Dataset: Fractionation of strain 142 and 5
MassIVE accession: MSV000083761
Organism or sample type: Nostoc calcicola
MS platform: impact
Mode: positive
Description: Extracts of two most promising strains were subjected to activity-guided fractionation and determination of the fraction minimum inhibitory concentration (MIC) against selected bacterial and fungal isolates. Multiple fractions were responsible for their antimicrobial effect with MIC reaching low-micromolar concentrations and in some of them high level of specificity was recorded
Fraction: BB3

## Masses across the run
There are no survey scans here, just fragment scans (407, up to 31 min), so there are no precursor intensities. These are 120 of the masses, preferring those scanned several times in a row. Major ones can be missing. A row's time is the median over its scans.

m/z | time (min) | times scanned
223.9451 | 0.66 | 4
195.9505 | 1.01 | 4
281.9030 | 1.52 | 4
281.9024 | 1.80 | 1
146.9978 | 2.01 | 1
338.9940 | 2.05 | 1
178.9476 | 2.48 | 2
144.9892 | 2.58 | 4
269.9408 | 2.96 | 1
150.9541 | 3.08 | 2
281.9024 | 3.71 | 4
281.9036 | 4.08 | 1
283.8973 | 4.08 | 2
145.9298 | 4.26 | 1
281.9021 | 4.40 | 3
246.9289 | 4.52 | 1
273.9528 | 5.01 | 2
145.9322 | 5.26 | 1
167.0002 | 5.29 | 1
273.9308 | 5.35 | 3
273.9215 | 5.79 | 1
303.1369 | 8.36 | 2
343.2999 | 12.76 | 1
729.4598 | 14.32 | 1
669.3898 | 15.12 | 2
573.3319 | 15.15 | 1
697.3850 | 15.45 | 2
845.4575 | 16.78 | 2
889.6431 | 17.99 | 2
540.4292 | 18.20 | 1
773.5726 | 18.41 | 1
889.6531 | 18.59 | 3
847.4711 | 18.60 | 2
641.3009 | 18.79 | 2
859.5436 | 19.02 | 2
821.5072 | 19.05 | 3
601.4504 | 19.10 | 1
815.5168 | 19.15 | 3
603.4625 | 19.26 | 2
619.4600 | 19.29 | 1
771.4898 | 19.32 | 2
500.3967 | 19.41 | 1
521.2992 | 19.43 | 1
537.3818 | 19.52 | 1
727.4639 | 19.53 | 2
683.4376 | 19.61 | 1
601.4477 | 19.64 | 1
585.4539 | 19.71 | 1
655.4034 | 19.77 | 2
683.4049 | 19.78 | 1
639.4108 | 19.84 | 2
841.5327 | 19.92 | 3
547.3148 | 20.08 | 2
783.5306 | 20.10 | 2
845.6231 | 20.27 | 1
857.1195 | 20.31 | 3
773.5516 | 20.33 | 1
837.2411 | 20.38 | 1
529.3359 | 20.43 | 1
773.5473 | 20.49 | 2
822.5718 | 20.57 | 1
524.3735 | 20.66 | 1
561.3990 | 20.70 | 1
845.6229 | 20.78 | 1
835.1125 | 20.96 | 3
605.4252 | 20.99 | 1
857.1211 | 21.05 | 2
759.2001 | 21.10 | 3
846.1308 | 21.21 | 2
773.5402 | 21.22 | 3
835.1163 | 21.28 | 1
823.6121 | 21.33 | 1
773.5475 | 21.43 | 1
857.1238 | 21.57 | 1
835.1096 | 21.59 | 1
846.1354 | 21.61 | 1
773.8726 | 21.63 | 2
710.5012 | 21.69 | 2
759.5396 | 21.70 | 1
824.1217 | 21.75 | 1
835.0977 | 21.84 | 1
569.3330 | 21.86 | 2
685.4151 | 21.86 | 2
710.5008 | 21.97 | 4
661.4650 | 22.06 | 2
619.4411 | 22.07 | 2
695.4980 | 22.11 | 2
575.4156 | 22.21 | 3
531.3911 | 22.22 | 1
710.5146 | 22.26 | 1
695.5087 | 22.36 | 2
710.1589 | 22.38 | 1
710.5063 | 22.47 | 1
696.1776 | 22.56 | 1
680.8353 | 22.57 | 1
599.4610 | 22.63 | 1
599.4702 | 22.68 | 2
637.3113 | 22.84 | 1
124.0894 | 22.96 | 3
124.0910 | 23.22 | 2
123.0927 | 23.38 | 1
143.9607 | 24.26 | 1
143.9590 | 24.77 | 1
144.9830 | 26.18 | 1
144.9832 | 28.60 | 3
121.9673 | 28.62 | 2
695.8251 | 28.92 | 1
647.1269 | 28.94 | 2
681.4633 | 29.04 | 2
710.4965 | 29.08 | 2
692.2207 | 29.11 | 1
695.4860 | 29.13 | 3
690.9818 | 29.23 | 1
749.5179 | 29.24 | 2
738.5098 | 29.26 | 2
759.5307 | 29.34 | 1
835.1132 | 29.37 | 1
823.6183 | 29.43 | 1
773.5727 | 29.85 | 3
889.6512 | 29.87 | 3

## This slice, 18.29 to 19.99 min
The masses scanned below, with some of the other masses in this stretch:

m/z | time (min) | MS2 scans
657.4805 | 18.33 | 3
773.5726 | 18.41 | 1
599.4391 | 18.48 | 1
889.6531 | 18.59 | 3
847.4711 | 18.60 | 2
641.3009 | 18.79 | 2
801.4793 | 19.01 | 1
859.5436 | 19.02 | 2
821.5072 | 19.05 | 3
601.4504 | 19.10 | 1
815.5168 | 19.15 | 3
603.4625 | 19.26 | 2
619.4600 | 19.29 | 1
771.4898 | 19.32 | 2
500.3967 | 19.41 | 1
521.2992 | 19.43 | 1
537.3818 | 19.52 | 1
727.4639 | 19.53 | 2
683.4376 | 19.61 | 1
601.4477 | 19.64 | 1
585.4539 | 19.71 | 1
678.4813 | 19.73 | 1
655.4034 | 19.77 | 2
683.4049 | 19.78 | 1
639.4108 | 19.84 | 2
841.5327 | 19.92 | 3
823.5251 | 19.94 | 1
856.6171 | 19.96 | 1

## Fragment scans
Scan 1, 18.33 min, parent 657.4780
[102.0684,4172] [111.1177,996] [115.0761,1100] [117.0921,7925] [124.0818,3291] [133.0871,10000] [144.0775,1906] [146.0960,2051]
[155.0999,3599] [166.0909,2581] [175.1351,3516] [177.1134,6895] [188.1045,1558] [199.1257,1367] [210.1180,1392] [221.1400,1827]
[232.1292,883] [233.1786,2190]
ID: Tentative composition C33H69O12+. This spectrum alone may not be enough to confirm it.
Annotated peaks:
- 111.1177: C8H15+
- 115.0761: C6H11O2+
- 117.0921: C6H13O2+
Possible structures for C33H68O12 [M+H]+ (probability):
- PPG (11), CC(O)COC(C)COC(C)COC(C)COC(C)COC(C)COC(C)COC(C)COC(C)COC(C)COC(C)CO 0.45
- not listed 0.55

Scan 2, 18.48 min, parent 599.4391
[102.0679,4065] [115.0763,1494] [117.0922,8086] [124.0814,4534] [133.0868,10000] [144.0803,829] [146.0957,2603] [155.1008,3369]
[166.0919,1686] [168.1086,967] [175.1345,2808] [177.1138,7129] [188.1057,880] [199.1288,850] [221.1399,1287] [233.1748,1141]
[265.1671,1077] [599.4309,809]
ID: Tentatively PPG (10), CC(O)COC(C)COC(C)COC(C)COC(C)COC(C)COC(C)COC(C)COC(C)COC(C)CO or a related isomer (C30H62O11, [M+H]+). Likely class: Organooxygen compounds.
Annotated peaks:
- 115.0763: C6H11O2+
- 117.0922: C6H13O2+
- 265.1671: C12H25O6+

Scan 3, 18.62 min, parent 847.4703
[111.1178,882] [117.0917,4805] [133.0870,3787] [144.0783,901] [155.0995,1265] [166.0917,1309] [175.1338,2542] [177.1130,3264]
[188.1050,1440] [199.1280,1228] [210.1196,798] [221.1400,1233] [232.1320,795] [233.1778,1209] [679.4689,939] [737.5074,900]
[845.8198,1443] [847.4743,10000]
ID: Small ions: 111.1178 C8H15+.

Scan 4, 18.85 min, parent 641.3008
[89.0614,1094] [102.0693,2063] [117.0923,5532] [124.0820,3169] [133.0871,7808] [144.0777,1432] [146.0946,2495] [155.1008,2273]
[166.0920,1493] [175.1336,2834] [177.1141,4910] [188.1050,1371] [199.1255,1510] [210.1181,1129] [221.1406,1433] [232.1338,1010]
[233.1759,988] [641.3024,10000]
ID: Small ions: 89.0614 C4H9O2+.

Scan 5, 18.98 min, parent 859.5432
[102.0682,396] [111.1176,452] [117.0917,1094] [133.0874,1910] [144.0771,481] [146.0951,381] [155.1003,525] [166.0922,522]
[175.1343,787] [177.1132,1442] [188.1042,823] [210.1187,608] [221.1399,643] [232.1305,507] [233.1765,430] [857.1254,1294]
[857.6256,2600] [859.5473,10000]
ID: Small ions: 111.1176 C8H15+.

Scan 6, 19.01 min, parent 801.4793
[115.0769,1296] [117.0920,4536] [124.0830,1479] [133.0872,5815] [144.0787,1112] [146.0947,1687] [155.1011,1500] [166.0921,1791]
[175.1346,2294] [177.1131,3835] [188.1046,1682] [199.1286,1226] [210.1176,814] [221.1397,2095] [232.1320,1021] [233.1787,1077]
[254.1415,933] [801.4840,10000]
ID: Unassigned.

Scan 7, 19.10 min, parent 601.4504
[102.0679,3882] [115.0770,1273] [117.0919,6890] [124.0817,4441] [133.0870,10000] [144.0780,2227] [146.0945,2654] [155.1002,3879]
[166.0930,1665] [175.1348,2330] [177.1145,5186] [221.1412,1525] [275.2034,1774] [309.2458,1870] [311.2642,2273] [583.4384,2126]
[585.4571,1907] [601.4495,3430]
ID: Losses from the precursor: H2O to 583.4384.

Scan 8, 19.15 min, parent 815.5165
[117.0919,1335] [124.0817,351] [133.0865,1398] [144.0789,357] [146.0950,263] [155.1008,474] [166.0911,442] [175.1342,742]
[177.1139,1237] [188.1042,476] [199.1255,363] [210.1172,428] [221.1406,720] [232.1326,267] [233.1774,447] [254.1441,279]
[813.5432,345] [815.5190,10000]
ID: No annotation.

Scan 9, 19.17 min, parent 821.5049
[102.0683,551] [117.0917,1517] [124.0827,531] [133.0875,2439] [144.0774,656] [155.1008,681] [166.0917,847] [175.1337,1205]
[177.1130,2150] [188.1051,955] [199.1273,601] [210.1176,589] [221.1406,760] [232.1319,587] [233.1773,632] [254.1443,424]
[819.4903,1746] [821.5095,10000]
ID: Not annotated.

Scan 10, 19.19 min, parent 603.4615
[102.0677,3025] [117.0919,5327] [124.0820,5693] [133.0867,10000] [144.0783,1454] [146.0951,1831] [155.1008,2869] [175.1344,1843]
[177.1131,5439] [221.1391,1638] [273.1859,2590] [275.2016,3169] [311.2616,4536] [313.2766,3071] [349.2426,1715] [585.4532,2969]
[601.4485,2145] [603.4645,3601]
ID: Losses from the precursor: H2O to 585.4532.

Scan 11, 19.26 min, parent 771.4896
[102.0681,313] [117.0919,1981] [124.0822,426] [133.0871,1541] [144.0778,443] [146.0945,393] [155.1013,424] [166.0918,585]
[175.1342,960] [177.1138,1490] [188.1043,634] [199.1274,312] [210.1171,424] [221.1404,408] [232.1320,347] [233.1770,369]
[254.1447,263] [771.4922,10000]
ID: Not annotated.

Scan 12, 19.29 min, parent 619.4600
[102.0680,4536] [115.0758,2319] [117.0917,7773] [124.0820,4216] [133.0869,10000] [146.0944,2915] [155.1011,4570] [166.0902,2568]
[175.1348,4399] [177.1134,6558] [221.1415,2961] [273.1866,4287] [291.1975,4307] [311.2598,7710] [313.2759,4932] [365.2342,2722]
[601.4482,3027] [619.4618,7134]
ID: Tentative composition C37H63O7+.
Annotated peaks:
- 115.0758: C6H11O2+
- 117.0917: C6H13O2+
- 273.1866: C18H25O2+
- 291.1975: C18H27O3+
- 311.2598: C19H35O3+
- 313.2759: C19H37O3+
- 365.2342: C21H33O5+
- 601.4482: C37H61O6+ (H2O lost)
- 619.4618: C37H63O7+ (precursor)

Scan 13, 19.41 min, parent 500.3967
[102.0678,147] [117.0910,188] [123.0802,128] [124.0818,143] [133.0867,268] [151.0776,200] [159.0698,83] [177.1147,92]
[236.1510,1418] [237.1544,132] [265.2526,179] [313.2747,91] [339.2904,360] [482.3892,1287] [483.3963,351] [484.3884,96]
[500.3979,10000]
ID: Tentative composition C28H54NO6+.
Annotated peaks:
- 117.0910: C6H13O2+
- 123.0802: C8H11O+
- 151.0776: C9H11O2+
- 236.1510: C10H22NO5+
- 265.2526: C18H33O+
- 313.2747: C19H37O3+ (C9H17NO3 lost)
- 339.2904: C21H39O3+ (C7H15NO3 lost)
- 482.3892: C28H52NO5+ (H2O lost)
- 500.3979: C28H54NO6+ (precursor)

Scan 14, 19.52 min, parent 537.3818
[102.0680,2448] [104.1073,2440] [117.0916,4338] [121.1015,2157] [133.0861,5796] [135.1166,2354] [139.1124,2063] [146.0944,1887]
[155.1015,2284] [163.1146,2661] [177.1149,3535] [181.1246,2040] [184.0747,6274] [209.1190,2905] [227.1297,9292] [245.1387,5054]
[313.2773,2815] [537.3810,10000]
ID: Small ions: 104.1073 C5H14NO+. Commonly read as 104.1073 (choline), though other structures fit.

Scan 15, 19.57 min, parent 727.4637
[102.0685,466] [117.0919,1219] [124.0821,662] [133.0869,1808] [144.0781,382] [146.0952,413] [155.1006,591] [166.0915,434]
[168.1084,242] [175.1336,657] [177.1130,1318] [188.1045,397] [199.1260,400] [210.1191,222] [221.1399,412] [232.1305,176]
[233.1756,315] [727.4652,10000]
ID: Tentative composition C37H68NaO12+. This spectrum alone may not be enough to confirm it.
Annotated peaks:
- 117.0919: C6H13O2+
- 727.4652: C37H68NaO12+ (precursor)
Possible structures for C37H68O12 [M+Na]+ (probability):
- CCCCCCC(C)(C)c1ccc(OCCOCCOCCOCCOCCOCCOCCOCCOCCOCCOCCO)cc1 0.06
- CCCCCCCCCc1ccc(OCCOCCOCCOCCOCCOCCOCCOCCOCCOCCOCCO)cc1 0.06
- not listed 0.88

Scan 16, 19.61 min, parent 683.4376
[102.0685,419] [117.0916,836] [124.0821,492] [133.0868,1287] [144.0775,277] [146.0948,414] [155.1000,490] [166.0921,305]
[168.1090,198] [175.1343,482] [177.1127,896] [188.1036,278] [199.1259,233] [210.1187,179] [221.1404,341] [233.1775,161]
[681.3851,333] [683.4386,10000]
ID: Unassigned.

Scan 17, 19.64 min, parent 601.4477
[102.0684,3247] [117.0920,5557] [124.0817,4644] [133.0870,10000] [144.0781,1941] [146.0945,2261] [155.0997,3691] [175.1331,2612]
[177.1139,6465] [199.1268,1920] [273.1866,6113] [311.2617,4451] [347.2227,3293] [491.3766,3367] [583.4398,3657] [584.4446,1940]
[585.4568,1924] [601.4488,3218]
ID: Losses from the precursor: H2O to 583.4398.

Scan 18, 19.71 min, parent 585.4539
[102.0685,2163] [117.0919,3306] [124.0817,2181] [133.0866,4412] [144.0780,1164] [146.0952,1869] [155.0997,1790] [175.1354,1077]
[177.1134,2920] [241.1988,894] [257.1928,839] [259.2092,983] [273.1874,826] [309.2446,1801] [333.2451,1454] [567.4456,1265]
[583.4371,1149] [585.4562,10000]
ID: Losses from the precursor: H2O to 567.4456.

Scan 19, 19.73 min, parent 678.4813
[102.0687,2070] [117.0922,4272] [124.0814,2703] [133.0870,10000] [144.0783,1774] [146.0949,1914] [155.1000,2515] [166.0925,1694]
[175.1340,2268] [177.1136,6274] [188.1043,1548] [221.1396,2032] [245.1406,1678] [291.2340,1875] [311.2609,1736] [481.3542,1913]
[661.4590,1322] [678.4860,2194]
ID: [M+NH4]+ of C35H64O11; best candidate, uncertain: CCCCCCCCCc1ccc(OCCOCCOCCOCCOCCOCCOCCOCCOCCOCCO)cc1.
Annotated peaks:
- 117.0922: C6H13O2+
- 245.1406: C12H21O5+
- 291.2340: C19H31O2+
- 311.2609: C19H35O3+
- 661.4590: C35H65O11+ (NH3 lost)
- 678.4860: C35H68NO11+ (precursor)
Possible structures for C35H64O11 [M+NH4]+ (probability):
- CCCCCCCCCc1ccc(OCCOCCOCCOCCOCCOCCOCCOCCOCCOCCO)cc1 0.52
- CCCCCCCCCc1ccccc1OCCOCCOCCOCCOCCOCCOCCOCCOCCOCCO 0.06
- not listed 0.42

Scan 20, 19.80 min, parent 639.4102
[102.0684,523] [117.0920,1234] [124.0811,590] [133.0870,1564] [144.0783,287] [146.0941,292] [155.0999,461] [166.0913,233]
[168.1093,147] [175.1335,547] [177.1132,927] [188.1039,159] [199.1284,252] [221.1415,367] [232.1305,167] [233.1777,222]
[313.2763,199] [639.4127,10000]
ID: Unknown.

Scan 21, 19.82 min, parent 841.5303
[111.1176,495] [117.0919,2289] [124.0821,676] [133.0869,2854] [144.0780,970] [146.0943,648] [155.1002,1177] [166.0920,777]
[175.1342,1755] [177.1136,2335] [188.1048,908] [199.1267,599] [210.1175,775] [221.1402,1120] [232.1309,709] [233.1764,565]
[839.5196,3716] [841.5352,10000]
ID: Small ions: 111.1176 C8H15+.

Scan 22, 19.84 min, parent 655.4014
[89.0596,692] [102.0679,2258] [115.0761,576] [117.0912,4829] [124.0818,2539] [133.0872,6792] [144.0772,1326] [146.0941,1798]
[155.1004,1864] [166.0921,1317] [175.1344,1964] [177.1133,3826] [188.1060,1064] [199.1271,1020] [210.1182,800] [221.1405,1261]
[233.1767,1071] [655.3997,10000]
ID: Small ions: 89.0596 C4H9O2+.

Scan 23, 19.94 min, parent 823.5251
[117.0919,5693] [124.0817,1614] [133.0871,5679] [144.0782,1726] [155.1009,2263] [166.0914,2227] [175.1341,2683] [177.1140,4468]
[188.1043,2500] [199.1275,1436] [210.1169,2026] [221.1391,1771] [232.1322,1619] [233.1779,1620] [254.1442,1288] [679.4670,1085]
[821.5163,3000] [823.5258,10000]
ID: Not annotated.

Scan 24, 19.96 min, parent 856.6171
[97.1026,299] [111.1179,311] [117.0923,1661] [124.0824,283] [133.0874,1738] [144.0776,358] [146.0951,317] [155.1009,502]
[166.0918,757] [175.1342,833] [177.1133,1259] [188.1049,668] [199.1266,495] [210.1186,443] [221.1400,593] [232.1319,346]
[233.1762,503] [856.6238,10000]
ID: Small ions: 111.1179 C8H15+, 97.1026 C7H13+.

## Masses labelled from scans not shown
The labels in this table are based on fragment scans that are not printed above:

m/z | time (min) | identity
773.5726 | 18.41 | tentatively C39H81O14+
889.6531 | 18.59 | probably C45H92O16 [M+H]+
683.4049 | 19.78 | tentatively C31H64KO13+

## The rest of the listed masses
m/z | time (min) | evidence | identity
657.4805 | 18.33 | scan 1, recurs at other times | tentatively C33H69O12+ (perhaps background, or a peak's tail)
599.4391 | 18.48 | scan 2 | tentatively PPG (10) or an isomer, C30H62O11 [M+H]+, usually a lab contaminant
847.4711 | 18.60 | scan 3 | unknown
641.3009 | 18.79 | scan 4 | unknown
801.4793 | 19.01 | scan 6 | unknown
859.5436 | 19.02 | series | likely a PEG-type polymer or detergent, in a series 44.026 Da apart in neutral mass
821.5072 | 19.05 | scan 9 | unknown
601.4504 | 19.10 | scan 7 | unknown
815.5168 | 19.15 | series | likely a PEG-type polymer or detergent, in a series 44.026 Da apart in neutral mass
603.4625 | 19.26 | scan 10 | unknown
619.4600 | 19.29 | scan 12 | tentatively C37H63O7+
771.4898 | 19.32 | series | likely a PEG-type polymer or detergent, in a series 44.026 Da apart in neutral mass
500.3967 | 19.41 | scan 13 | tentatively C28H54NO6+
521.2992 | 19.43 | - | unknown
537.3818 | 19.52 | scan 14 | unknown
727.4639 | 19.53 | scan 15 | tentatively C37H68NaO12+, in a PEG-type series, so probably a contaminant
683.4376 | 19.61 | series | likely a PEG-type polymer or detergent, in a series 44.026 Da apart in neutral mass
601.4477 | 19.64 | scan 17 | unknown
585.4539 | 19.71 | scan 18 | unknown
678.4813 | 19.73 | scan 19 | tentatively CCCCCCCCCc1ccc(OCCOCCOCCOCCOCCOCCOCCOCCOCCOCCO)cc1, C35H64O11 [M+NH4]+, usually a lab contaminant
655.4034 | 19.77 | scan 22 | unknown
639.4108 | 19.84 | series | likely a PEG-type polymer or detergent, in a series 44.026 Da apart in neutral mass
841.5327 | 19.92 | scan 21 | unknown
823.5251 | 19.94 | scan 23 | unknown
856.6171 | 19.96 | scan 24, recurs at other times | unknown (perhaps background, or a peak's tail)